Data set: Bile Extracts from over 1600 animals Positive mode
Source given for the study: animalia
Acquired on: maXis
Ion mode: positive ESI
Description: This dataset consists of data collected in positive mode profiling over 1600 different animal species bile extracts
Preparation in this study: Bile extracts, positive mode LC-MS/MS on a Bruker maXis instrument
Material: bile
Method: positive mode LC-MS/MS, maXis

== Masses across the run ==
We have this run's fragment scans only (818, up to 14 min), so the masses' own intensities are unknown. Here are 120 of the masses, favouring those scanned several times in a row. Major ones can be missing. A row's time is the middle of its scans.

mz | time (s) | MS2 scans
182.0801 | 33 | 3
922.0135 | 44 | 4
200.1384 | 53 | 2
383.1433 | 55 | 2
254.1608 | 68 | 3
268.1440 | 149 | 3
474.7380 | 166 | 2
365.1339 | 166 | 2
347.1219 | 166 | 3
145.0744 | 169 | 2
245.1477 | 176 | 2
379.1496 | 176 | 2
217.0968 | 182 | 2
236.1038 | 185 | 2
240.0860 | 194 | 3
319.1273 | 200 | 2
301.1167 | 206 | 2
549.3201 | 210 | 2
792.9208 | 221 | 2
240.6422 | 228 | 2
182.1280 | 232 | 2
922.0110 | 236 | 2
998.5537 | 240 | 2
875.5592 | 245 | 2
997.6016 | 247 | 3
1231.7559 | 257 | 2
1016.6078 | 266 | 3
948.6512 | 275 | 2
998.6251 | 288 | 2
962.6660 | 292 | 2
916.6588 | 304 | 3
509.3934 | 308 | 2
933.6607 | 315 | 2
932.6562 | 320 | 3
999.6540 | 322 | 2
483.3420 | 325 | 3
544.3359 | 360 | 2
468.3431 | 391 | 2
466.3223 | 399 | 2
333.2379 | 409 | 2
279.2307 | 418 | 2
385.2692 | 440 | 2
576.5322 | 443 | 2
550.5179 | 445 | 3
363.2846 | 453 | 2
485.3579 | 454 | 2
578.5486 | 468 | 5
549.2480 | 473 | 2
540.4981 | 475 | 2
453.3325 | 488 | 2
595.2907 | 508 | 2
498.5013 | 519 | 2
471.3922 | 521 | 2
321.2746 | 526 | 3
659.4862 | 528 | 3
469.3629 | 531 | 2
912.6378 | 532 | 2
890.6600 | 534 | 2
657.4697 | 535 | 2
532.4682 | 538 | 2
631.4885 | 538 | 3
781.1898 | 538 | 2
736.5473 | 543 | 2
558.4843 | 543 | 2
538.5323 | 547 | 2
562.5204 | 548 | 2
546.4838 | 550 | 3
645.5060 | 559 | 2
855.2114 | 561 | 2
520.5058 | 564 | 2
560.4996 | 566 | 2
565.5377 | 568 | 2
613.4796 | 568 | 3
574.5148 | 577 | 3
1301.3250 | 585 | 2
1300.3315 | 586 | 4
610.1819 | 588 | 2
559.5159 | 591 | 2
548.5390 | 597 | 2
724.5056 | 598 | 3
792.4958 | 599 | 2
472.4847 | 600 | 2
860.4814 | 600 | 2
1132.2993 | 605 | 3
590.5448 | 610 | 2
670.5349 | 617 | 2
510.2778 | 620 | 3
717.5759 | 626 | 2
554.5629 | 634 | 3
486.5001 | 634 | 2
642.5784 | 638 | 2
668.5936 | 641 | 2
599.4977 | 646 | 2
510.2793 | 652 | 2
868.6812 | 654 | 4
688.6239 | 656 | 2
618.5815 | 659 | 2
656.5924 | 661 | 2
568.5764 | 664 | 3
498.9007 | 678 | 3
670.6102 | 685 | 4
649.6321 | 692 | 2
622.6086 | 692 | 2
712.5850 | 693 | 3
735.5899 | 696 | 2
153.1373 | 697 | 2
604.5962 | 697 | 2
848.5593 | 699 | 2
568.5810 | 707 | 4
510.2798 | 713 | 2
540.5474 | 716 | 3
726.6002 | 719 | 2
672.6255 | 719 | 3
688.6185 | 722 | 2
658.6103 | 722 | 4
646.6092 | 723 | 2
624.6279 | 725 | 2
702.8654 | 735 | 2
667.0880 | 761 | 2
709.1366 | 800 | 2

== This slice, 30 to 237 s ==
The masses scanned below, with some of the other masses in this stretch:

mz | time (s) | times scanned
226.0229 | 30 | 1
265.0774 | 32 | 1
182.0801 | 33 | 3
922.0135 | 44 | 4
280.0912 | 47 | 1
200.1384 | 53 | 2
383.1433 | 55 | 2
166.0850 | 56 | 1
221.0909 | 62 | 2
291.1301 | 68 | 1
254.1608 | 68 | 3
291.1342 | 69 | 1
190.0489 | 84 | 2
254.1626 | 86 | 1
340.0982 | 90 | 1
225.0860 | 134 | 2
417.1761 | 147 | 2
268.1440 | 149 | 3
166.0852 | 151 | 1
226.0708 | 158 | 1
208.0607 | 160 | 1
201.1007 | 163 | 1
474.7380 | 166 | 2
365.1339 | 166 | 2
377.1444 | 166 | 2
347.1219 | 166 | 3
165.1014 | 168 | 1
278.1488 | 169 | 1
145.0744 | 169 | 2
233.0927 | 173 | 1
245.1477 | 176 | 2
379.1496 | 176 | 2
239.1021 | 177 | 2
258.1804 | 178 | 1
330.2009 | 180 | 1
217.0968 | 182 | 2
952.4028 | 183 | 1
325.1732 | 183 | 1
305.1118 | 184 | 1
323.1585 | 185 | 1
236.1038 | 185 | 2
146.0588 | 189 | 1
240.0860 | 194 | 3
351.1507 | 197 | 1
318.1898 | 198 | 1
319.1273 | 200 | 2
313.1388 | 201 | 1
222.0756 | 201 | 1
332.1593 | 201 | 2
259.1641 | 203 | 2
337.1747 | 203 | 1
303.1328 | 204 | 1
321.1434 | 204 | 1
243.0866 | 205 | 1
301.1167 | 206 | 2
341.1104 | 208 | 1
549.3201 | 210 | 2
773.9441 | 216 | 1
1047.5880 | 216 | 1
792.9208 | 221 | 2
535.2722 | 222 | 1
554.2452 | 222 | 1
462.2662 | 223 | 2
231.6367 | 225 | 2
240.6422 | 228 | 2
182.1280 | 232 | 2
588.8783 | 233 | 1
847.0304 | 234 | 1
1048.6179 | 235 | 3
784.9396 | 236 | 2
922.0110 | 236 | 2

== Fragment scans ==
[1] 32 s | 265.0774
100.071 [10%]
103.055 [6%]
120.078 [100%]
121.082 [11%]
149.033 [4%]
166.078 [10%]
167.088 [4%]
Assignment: Candidate ion formulas, none certain: C10H12F3N2O3+, score 0.18. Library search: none.

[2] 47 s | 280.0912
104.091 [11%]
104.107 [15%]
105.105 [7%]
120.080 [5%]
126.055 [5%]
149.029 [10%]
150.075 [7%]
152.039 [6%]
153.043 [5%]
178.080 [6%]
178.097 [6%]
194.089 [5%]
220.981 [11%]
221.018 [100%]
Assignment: [M+Na]+ of C8H20NO6P; best candidate, uncertain: Glycero-3-phosphocholine, C[N+](C)(C)CCOP(=O)([O-])OCC(O)CO. (p = 0.56). Class: Glycerophospholipids.
Peak assignments: m/z 104.107 C5H14NO+; m/z 120.080 C8H10N+; m/z 126.055 C6H8NO2+; m/z 221.018 C5H11NaO6P+ (loss of C3H9N)
Structure candidates for C8H20NO6P [M+Na]+, most likely first: Glycero-3-phosphocholine, C[N+](C)(C)CCOP(=O)([O-])OCC(O)CO 0.56; beta-glycerylphosphocholine, C[N+](C)(C)CCOP(=O)([O-])OC(CO)CO 0.14; other 0.30

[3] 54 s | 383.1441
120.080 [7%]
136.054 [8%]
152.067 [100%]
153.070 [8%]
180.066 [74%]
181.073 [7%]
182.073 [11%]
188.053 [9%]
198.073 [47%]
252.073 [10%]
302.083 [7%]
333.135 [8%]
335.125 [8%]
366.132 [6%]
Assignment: Mass differences fit C8H13NO5 to 180.066. No formula scored well. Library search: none.

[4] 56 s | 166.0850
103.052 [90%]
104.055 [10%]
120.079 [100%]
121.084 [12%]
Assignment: Ion formula probably C9H12NO2+. A better scan would help confirm this. Much of the strong signal is not assigned to this ion.

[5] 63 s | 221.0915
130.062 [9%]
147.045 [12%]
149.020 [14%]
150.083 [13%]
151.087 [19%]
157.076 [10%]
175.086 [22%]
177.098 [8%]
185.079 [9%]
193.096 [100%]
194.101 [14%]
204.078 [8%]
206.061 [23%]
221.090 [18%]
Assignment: Ion C11H13N2O3+, likely [M+H]+ of C11H12N2O3; structure open. (p = 0.75).
Peak assignments: m/z 151.087 C8H11N2O+ (loss of C3H2O2); m/z 157.076 C10H9N2+ (loss of CH2O2 + H2O); m/z 175.086 C10H11N2O+ (loss of CH2O2); m/z 193.096 C10H13N2O2+ (loss of CO); m/z 221.090 C11H13N2O3+ (precursor)

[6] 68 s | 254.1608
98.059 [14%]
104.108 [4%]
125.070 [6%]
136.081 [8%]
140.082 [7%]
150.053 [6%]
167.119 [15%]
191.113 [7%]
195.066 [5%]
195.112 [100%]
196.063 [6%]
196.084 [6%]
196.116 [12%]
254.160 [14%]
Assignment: [M+H]+ of C11H19N5O2; a weak lead is Verpacamide A, NC(N)=NCCCC1NC(=O)C2CCCN2C1=O or something close to it. (p = 0.63). Class: Carboxylic acids and derivatives. A better scan would help confirm this.
Peak assignments: m/z 98.059 C5H8NO+; m/z 104.108 C5H14NO+; m/z 125.070 C6H9N2O+; m/z 140.082 C6H10N3O+; m/z 195.112 C10H15N2O2+ (loss of CH5N3); m/z 254.160 C11H20N5O2+ (precursor)

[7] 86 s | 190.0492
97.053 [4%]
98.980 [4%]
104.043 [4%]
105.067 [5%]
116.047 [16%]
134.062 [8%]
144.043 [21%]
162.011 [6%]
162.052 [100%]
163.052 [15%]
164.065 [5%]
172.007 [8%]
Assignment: Ion formula C10H8NO3+; adduct and structure open. A better scan would help confirm this.

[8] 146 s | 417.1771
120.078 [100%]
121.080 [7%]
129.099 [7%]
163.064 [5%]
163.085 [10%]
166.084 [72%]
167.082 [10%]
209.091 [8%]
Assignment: Ion C20H25N4O6+, likely [2M+H]+ of C10H12N2O3; structure open. (p = 0.83). Class: Carboxylic acids and derivatives. Another ion of the same compound would help confirm this.
Peak assignments: m/z 163.085 C9H11N2O+; m/z 166.084 C9H12NO2+; m/z 167.082 C8H11N2O2+; m/z 209.091 C10H13N2O3+

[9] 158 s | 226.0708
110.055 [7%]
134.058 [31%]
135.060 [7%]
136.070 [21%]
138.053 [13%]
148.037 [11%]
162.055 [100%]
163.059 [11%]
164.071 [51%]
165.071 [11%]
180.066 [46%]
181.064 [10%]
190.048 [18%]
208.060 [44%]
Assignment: Ion C10H12NO5+, likely [M+H]+ of C10H11NO5; structure open. (p = 0.91).
Peak assignments: m/z 138.053 C7H8NO2+ (loss of C3H4O3); m/z 148.037 C8H6NO2+ (loss of C2H6O3); m/z 162.055 C9H8NO2+ (loss of CH2O2 + H2O); m/z 164.071 C9H10NO2+ (loss of CH2O3); m/z 180.066 C9H10NO3+ (loss of CH2O2); m/z 190.048 C10H8NO3+ (loss of 2 H2O); m/z 208.060 C10H10NO4+ (loss of H2O)

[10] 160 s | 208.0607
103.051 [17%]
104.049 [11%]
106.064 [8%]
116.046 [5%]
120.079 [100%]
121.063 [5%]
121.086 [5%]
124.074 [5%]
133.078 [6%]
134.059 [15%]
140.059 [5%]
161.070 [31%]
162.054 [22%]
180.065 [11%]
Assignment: Ion formula probably C10H10NO4+. (p = 0.53).
Peak assignments: m/z 104.049 C7H6N+; m/z 106.064 C7H8N+; m/z 120.079 C8H10N+ (loss of C2O4); m/z 124.074 C7H10NO+ (loss of C3O3); m/z 134.059 C8H8NO+ (loss of C2H2O3); m/z 162.054 C9H8NO2+ (loss of CH2O2); m/z 180.065 C9H10NO3+ (loss of CO)

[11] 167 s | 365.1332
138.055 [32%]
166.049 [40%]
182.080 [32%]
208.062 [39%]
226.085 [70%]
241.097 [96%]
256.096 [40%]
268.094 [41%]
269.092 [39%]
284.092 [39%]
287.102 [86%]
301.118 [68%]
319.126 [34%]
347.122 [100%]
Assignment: Ion formula probably C17H21N2O7+. Another ion of the same compound would help confirm this. (p = 0.85).
Peak assignments: m/z 138.055 C7H8NO2+; m/z 166.049 C8H8NO3+; m/z 182.080 C9H12NO3+; m/z 226.085 C14H12NO2+; m/z 241.097 C14H13N2O2+; m/z 256.096 C15H14NO3+; m/z 268.094 C16H14NO3+; m/z 269.092 C15H13N2O3+; m/z 284.092 C16H14NO4+; m/z 287.102 C15H15N2O4+ (loss of C2H6O3); m/z 301.118 C16H17N2O4+ (loss of CH2O2 + H2O); m/z 319.126 C16H19N2O5+ (loss of CH2O2); m/z 347.122 C17H19N2O6+ (loss of H2O)

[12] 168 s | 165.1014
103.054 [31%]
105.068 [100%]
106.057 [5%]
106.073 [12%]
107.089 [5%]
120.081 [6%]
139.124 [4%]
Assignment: Ion C9H13N2O+, likely [M+H]+ of C9H12N2O; structure open. (p = 0.96). Class: Benzene and substituted derivatives.
Peak assignments: m/z 103.054 C8H7+ (loss of CH6N2O); m/z 105.068 C8H9+ (loss of CH4N2O); m/z 120.081 C8H10N+ (loss of CH3NO)
Structure candidates for C9H12N2O [M+H]+, most likely first: O=CNNCCc1ccccc1 (in silico) 0.13; Phenethylurea, NC(=O)NCCc1ccccc1 0.09; N-amino-N-(2-phenylethyl)formamide, NN(C=O)CCc1ccccc1 0.05; N-methyl-N-(2-phenylethyl)nitrous amide, CN(CCc1ccccc1)N=O 0.03; other 0.70

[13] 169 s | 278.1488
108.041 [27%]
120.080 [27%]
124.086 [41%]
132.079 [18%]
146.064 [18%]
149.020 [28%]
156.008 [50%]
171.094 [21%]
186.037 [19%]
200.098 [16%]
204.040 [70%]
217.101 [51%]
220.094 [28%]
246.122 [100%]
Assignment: Mass differences fit CH4O to 246.122. No formula scored well. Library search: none.

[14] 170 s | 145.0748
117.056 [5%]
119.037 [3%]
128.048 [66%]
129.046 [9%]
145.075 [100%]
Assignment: Ion formula probably C9H9N2+. A better scan would help confirm this. (p = 0.81).
Peak assignments: m/z 128.048 C9H6N+ (loss of NH3); m/z 145.075 C9H9N2+ (precursor)

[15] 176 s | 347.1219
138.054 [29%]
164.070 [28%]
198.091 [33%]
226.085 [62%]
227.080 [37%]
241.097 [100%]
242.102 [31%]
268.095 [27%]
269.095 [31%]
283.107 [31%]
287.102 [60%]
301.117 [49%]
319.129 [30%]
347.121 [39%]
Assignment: Ion formula probably C17H19N2O6+. (p = 0.87).
Peak assignments: m/z 138.054 C7H8NO2+; m/z 164.070 C9H10NO2+; m/z 198.091 C13H12NO+; m/z 226.085 C14H12NO2+; m/z 227.080 C13H11N2O2+; m/z 241.097 C14H13N2O2+; m/z 268.095 C16H14NO3+ (loss of CH5NO3); m/z 283.107 C16H15N2O3+ (loss of CH2O2 + H2O); m/z 287.102 C15H15N2O4+ (loss of C2H4O2); m/z 301.117 C16H17N2O4+ (loss of CH2O2); m/z 319.129 C16H19N2O5+ (loss of CO); m/z 347.121 C17H19N2O6+ (precursor)

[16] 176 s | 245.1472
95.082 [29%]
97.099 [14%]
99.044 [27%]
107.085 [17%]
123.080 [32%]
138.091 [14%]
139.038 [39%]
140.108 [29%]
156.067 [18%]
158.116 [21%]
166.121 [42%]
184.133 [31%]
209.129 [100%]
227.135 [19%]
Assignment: Ion formula probably C11H21N2O4+. (p = 0.53).
Peak assignments: m/z 97.099 C7H13+; m/z 99.044 C5H7O2+; m/z 107.085 C8H11+; m/z 123.080 C8H11O+; m/z 138.091 C8H12NO+; m/z 158.116 C8H16NO2+ (loss of C3H5NO2); m/z 166.121 C10H16NO+ (loss of CH5NO3); m/z 184.133 C10H18NO2+ (loss of CH3NO2); m/z 209.129 C11H17N2O2+ (loss of 2 H2O)

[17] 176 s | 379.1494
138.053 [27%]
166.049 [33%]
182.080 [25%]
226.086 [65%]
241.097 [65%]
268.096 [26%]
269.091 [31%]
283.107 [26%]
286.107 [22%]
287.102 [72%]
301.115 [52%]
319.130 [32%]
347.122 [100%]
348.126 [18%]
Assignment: Ion formula probably C18H23N2O7+. (p = 0.53).
Peak assignments: m/z 138.053 C7H8NO2+; m/z 166.049 C8H8NO3+; m/z 182.080 C9H12NO3+; m/z 226.086 C14H12NO2+; m/z 241.097 C14H13N2O2+; m/z 268.096 C16H14NO3+; m/z 269.091 C15H13N2O3+; m/z 283.107 C16H15N2O3+; m/z 286.107 C16H16NO4+ (loss of C2H7NO3); m/z 287.102 C15H15N2O4+ (loss of C3H8O3); m/z 301.115 C16H17N2O4+ (loss of C2H6O3); m/z 319.130 C16H19N2O5+ (loss of C2H4O2); m/z 347.122 C17H19N2O6+ (loss of CH4O)

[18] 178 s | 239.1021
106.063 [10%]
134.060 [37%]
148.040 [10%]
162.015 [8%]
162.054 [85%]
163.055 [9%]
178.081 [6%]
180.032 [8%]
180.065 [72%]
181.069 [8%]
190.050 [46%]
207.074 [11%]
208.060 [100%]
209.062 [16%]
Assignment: Ion formula probably C11H15N2O4+. (p = 0.88).
Peak assignments: m/z 106.063 C7H8N+; m/z 134.060 C8H8NO+; m/z 148.040 C8H6NO2+ (loss of C3H9NO2); m/z 162.054 C9H8NO2+ (loss of C2H7NO2); m/z 180.065 C9H10NO3+ (loss of C2H5NO); m/z 190.050 C10H8NO3+; m/z 207.074 C10H11N2O3+ (loss of CH4O); m/z 208.060 C10H10NO4+ (loss of CH5N)

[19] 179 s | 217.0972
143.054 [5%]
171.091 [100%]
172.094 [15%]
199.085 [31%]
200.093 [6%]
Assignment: Ion C12H13N2O2+, likely [M+H]+ of C12H12N2O2; structure open. (p = 0.99). Class: Diazanaphthalenes.
Peak assignments: m/z 171.091 C11H11N2+ (loss of CH2O2); m/z 199.085 C12H11N2O+ (loss of H2O)
Structure candidates for C12H12N2O2 [M+H]+, most likely first: 3-(4-methylquinazolin-2-yl)propanoic acid, Cc1nc(CCC(=O)O)nc2ccccc12 0.16; other 0.84

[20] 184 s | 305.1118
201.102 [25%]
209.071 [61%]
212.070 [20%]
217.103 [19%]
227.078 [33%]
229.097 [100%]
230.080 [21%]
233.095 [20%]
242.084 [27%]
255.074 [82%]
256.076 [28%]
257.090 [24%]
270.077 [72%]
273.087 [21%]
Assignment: Mass differences fit C2H5NO2 to 230.080. No formula scored well. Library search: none.

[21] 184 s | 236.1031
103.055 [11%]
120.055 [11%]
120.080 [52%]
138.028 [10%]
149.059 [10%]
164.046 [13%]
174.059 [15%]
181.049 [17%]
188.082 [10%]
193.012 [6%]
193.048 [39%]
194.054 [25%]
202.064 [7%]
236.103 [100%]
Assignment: By mass alone: 138.028 C5H4N3O2+, 103.055 C8H7+. Candidate ion formulas, none certain: C11H14N3O3+, score 0.44. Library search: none.

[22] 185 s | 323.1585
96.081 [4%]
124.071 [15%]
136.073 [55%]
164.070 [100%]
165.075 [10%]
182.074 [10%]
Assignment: Ion formula C16H23N2O5+; adduct and structure open. (p = 0.92). Class: Carboxylic acids and derivatives.
Peak assignments: m/z 96.081 C6H10N+; m/z 164.070 C9H10NO2+

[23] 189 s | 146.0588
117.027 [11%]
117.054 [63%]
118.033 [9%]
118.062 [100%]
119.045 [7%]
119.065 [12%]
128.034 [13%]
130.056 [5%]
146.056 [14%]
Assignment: Ion formula C9H8NO+; adduct and structure open. A better scan would help confirm this.

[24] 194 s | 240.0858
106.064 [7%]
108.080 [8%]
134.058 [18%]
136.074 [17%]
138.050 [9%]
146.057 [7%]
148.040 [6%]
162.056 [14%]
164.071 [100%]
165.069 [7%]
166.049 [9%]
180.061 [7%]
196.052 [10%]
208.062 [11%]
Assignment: Ion formula C11H14NO5+; adduct and structure open. (p = 0.91).
Peak assignments: m/z 106.064 C7H8N+; m/z 108.080 C7H10N+; m/z 134.058 C8H8NO+; m/z 136.074 C8H10NO+; m/z 164.071 C9H10NO2+ (loss of C2H4O3); m/z 166.049 C8H8NO3+ (loss of C3H6O2)

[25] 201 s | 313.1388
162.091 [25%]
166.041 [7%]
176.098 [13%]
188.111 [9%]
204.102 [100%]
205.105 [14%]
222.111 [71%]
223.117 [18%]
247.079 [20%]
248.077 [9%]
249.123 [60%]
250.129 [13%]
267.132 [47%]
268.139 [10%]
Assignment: Ion C14H21N2O6+, likely [M+H]+ of C14H20N2O6; structure open. (p = 0.77). Class: Carboxylic acids and derivatives.
Peak assignments: m/z 162.091 C10H12NO+; m/z 204.102 C12H14NO2+; m/z 222.111 C12H16NO3+ (loss of C2H5NO3); m/z 249.123 C13H17N2O3+ (loss of CH2O2 + H2O); m/z 267.132 C13H19N2O4+ (loss of CH2O2)

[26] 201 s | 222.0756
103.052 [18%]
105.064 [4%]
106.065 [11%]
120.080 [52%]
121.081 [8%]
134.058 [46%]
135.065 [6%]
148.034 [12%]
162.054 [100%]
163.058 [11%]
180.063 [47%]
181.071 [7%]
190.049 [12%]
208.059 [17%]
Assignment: Ion C11H12NO4+, likely [M+H]+ of C11H11NO4; structure open. (p = 0.76).
Peak assignments: m/z 106.065 C7H8N+; m/z 120.080 C8H10N+; m/z 134.058 C8H8NO+ (loss of C3H4O3); m/z 162.054 C9H8NO2+ (loss of C2H4O2); m/z 190.049 C10H8NO3+ (loss of CH4O); m/z 208.059 C10H10NO4+ (loss of CH2)

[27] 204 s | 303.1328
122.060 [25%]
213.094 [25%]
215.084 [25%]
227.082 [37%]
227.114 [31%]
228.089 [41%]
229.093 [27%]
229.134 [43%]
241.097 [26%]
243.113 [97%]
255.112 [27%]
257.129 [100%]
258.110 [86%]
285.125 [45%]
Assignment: Ion C16H19N2O4+, likely [M+H]+ of C16H18N2O4; structure open. (p = 0.83).
Peak assignments: m/z 122.060 C7H8NO+; m/z 227.082 C13H11N2O2+ (loss of C3H8O2); m/z 229.134 C14H17N2O+ (loss of C2H2O3); m/z 241.097 C14H13N2O2+ (loss of C2H6O2); m/z 243.113 C14H15N2O2+ (loss of C2H4O2); m/z 255.112 C15H15N2O2+ (loss of CH4O2); m/z 257.129 C15H17N2O2+ (loss of CH2O2); m/z 258.110 C15H16NO3+ (loss of CH3NO)

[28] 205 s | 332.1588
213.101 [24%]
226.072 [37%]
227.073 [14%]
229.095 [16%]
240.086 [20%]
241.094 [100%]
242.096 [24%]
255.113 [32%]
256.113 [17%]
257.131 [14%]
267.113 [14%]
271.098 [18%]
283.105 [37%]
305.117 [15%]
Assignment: Ion formula C17H22N3O4+; adduct and structure open. A better scan would help confirm this. (p = 0.92).
Peak assignments: m/z 213.101 C13H13N2O+; m/z 229.095 C13H13N2O2+; m/z 241.094 C14H13N2O2+ (loss of C3H9NO2); m/z 255.113 C15H15N2O2+ (loss of C2H7NO2); m/z 267.113 C16H15N2O2+; m/z 283.105 C16H15N2O3+

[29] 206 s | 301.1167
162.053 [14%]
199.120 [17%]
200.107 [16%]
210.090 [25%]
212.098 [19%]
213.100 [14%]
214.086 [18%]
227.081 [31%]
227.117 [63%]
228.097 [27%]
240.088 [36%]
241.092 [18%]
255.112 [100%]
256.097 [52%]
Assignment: Ion formula C16H17N2O4+; adduct and structure open. (p = 1.00).
Peak assignments: m/z 162.053 C9H8NO2+; m/z 199.120 C13H15N2+; m/z 200.107 C13H14NO+; m/z 210.090 C14H12NO+ (loss of C2H5NO3); m/z 213.100 C13H13N2O+ (loss of C3H4O3); m/z 214.086 C13H12NO2+ (loss of C3H5NO2); m/z 227.081 C13H11N2O2+ (loss of C3H6O2); m/z 227.117 C14H15N2O+ (loss of C2H2O3); m/z 255.112 C15H15N2O2+ (loss of CH2O2); m/z 256.097 C15H14NO3+ (loss of CH3NO)

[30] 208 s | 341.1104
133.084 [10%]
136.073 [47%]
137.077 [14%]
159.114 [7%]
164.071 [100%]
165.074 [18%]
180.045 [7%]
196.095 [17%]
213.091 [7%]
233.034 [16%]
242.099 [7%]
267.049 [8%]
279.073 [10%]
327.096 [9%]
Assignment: Ion formula probably C16H18N2NaO5+. Another ion of the same compound would help confirm this. (p = 0.77).
Peak assignments: m/z 136.073 C6H11NNaO+; m/z 164.071 C9H10NO2+; m/z 196.095 C10H14NO3+; m/z 213.091 C14H13O2+; m/z 242.099 C11H16NO5+ (loss of C5H2NNa); m/z 327.096 C15H16N2NaO5+ (loss of CH2)

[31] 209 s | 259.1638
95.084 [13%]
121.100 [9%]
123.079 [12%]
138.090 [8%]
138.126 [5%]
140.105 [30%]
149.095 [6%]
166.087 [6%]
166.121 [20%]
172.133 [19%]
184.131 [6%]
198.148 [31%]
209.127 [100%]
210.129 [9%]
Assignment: Ion C12H23N2O4+, likely [M+H]+ of C12H22N2O4; structure open. (p = 0.82).
Peak assignments: m/z 95.084 C7H11+; m/z 121.100 C9H13+; m/z 123.079 C8H11O+; m/z 138.090 C8H12NO+; m/z 138.126 C9H16N+; m/z 140.105 C8H14NO+; m/z 149.095 C10H13O+; m/z 166.121 C10H16NO+ (loss of C2H7NO3); m/z 172.133 C9H18NO2+ (loss of C3H5NO2); m/z 184.131 C10H18NO2+ (loss of C2H5NO2); m/z 198.148 C11H20NO2+ (loss of CH3NO2); m/z 209.127 C11H17N2O2+

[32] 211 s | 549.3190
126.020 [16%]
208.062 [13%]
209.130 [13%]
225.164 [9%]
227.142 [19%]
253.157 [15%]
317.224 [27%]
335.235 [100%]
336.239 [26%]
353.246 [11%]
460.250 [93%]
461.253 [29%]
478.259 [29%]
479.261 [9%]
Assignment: Ion formula probably C26H49N2O8S+. Another ion of the same compound would help confirm this. (p = 0.89).
Peak assignments: m/z 126.020 C2H8NO3S+; m/z 208.062 C7H14NO4S+; m/z 225.164 C17H21+; m/z 227.142 C16H19O+; m/z 317.224 C16H33N2O2S+; m/z 460.250 C26H38NO4S+; m/z 478.259 C26H40NO5S+

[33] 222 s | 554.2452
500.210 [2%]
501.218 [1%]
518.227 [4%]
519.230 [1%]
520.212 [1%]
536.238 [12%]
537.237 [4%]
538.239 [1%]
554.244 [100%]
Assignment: Mass differences fit 3 H2O to 500.210. Candidate ion formulas, none certain: C27H37N3NaO8+, score 0.11. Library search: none.

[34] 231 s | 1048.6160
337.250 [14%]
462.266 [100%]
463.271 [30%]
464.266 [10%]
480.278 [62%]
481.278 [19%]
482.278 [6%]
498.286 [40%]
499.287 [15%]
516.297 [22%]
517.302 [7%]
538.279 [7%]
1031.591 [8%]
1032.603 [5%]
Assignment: Ion formula C52H94N3O14S2+; adduct and structure open. Another ion of the same compound would help confirm this. (p = 0.98).
Peak assignments: m/z 1031.591 C52H91N2O14S2+ (loss of NH3)

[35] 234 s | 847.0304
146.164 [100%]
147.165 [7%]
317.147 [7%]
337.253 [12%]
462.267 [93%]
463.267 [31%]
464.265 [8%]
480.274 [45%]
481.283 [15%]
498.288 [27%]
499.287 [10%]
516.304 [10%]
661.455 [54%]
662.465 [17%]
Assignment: By mass alone: 146.164 C7H20N3+. No formula scored well. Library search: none.

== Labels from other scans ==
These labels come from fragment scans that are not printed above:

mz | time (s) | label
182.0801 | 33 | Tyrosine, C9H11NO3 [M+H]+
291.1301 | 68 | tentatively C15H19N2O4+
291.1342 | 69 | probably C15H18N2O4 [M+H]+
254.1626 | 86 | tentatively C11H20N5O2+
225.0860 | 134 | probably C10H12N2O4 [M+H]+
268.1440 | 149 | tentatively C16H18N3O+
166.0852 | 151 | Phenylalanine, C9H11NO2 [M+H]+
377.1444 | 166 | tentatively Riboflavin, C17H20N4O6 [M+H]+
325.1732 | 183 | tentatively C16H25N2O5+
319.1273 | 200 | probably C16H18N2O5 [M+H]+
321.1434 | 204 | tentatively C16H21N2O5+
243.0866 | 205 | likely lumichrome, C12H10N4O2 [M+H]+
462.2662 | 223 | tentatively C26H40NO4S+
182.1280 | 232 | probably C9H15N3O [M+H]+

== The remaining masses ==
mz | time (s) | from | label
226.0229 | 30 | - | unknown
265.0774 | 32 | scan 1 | unknown
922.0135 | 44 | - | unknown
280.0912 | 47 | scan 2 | tentatively Glycero-3-phosphocholine, C8H20NO6P [M+Na]+
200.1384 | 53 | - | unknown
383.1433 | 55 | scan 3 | unknown
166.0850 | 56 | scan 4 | tentatively C9H12NO2+ (the spectrum may be mixed)
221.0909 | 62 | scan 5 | probably C11H12N2O3 [M+H]+
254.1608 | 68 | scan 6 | tentatively Verpacamide A or an isomer, C11H19N5O2 [M+H]+
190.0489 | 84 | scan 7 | probably C10H8NO3+
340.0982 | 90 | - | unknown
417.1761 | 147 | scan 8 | probably C10H12N2O3 [2M+H]+
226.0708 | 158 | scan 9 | probably C10H11NO5 [M+H]+
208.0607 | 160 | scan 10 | tentatively C10H10NO4+
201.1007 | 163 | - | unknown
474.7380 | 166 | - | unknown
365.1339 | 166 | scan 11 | tentatively C17H21N2O7+
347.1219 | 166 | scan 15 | tentatively C17H19N2O6+
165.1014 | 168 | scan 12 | probably C9H12N2O [M+H]+
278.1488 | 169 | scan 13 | unknown
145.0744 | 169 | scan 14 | tentatively C9H9N2+
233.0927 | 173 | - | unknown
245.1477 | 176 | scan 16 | tentatively C11H21N2O4+
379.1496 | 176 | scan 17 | tentatively C18H23N2O7+
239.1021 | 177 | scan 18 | tentatively C11H15N2O4+
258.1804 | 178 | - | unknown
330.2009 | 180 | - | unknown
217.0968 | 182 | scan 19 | probably C12H12N2O2 [M+H]+
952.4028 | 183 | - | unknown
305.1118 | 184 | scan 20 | unknown
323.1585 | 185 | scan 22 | C16H23N2O5+
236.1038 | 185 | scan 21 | unknown
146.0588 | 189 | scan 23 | probably C9H8NO+
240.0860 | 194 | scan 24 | C11H14NO5+
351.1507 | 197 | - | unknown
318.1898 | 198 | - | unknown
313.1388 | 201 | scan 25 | probably C14H20N2O6 [M+H]+
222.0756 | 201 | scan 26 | probably C11H11NO4 [M+H]+
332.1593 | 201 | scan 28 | probably C17H22N3O4+
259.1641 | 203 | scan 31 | probably C12H22N2O4 [M+H]+
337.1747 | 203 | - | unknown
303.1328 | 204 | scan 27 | probably C16H18N2O4 [M+H]+
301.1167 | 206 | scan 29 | C16H17N2O4+
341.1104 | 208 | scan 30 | tentatively C16H18N2NaO5+
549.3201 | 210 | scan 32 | tentatively C26H49N2O8S+
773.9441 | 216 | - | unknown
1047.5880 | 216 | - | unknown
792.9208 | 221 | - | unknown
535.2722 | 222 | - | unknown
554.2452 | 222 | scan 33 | unknown
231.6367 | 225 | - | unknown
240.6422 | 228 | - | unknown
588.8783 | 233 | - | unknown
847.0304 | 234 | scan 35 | unknown
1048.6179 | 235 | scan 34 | probably C52H94N3O14S2+
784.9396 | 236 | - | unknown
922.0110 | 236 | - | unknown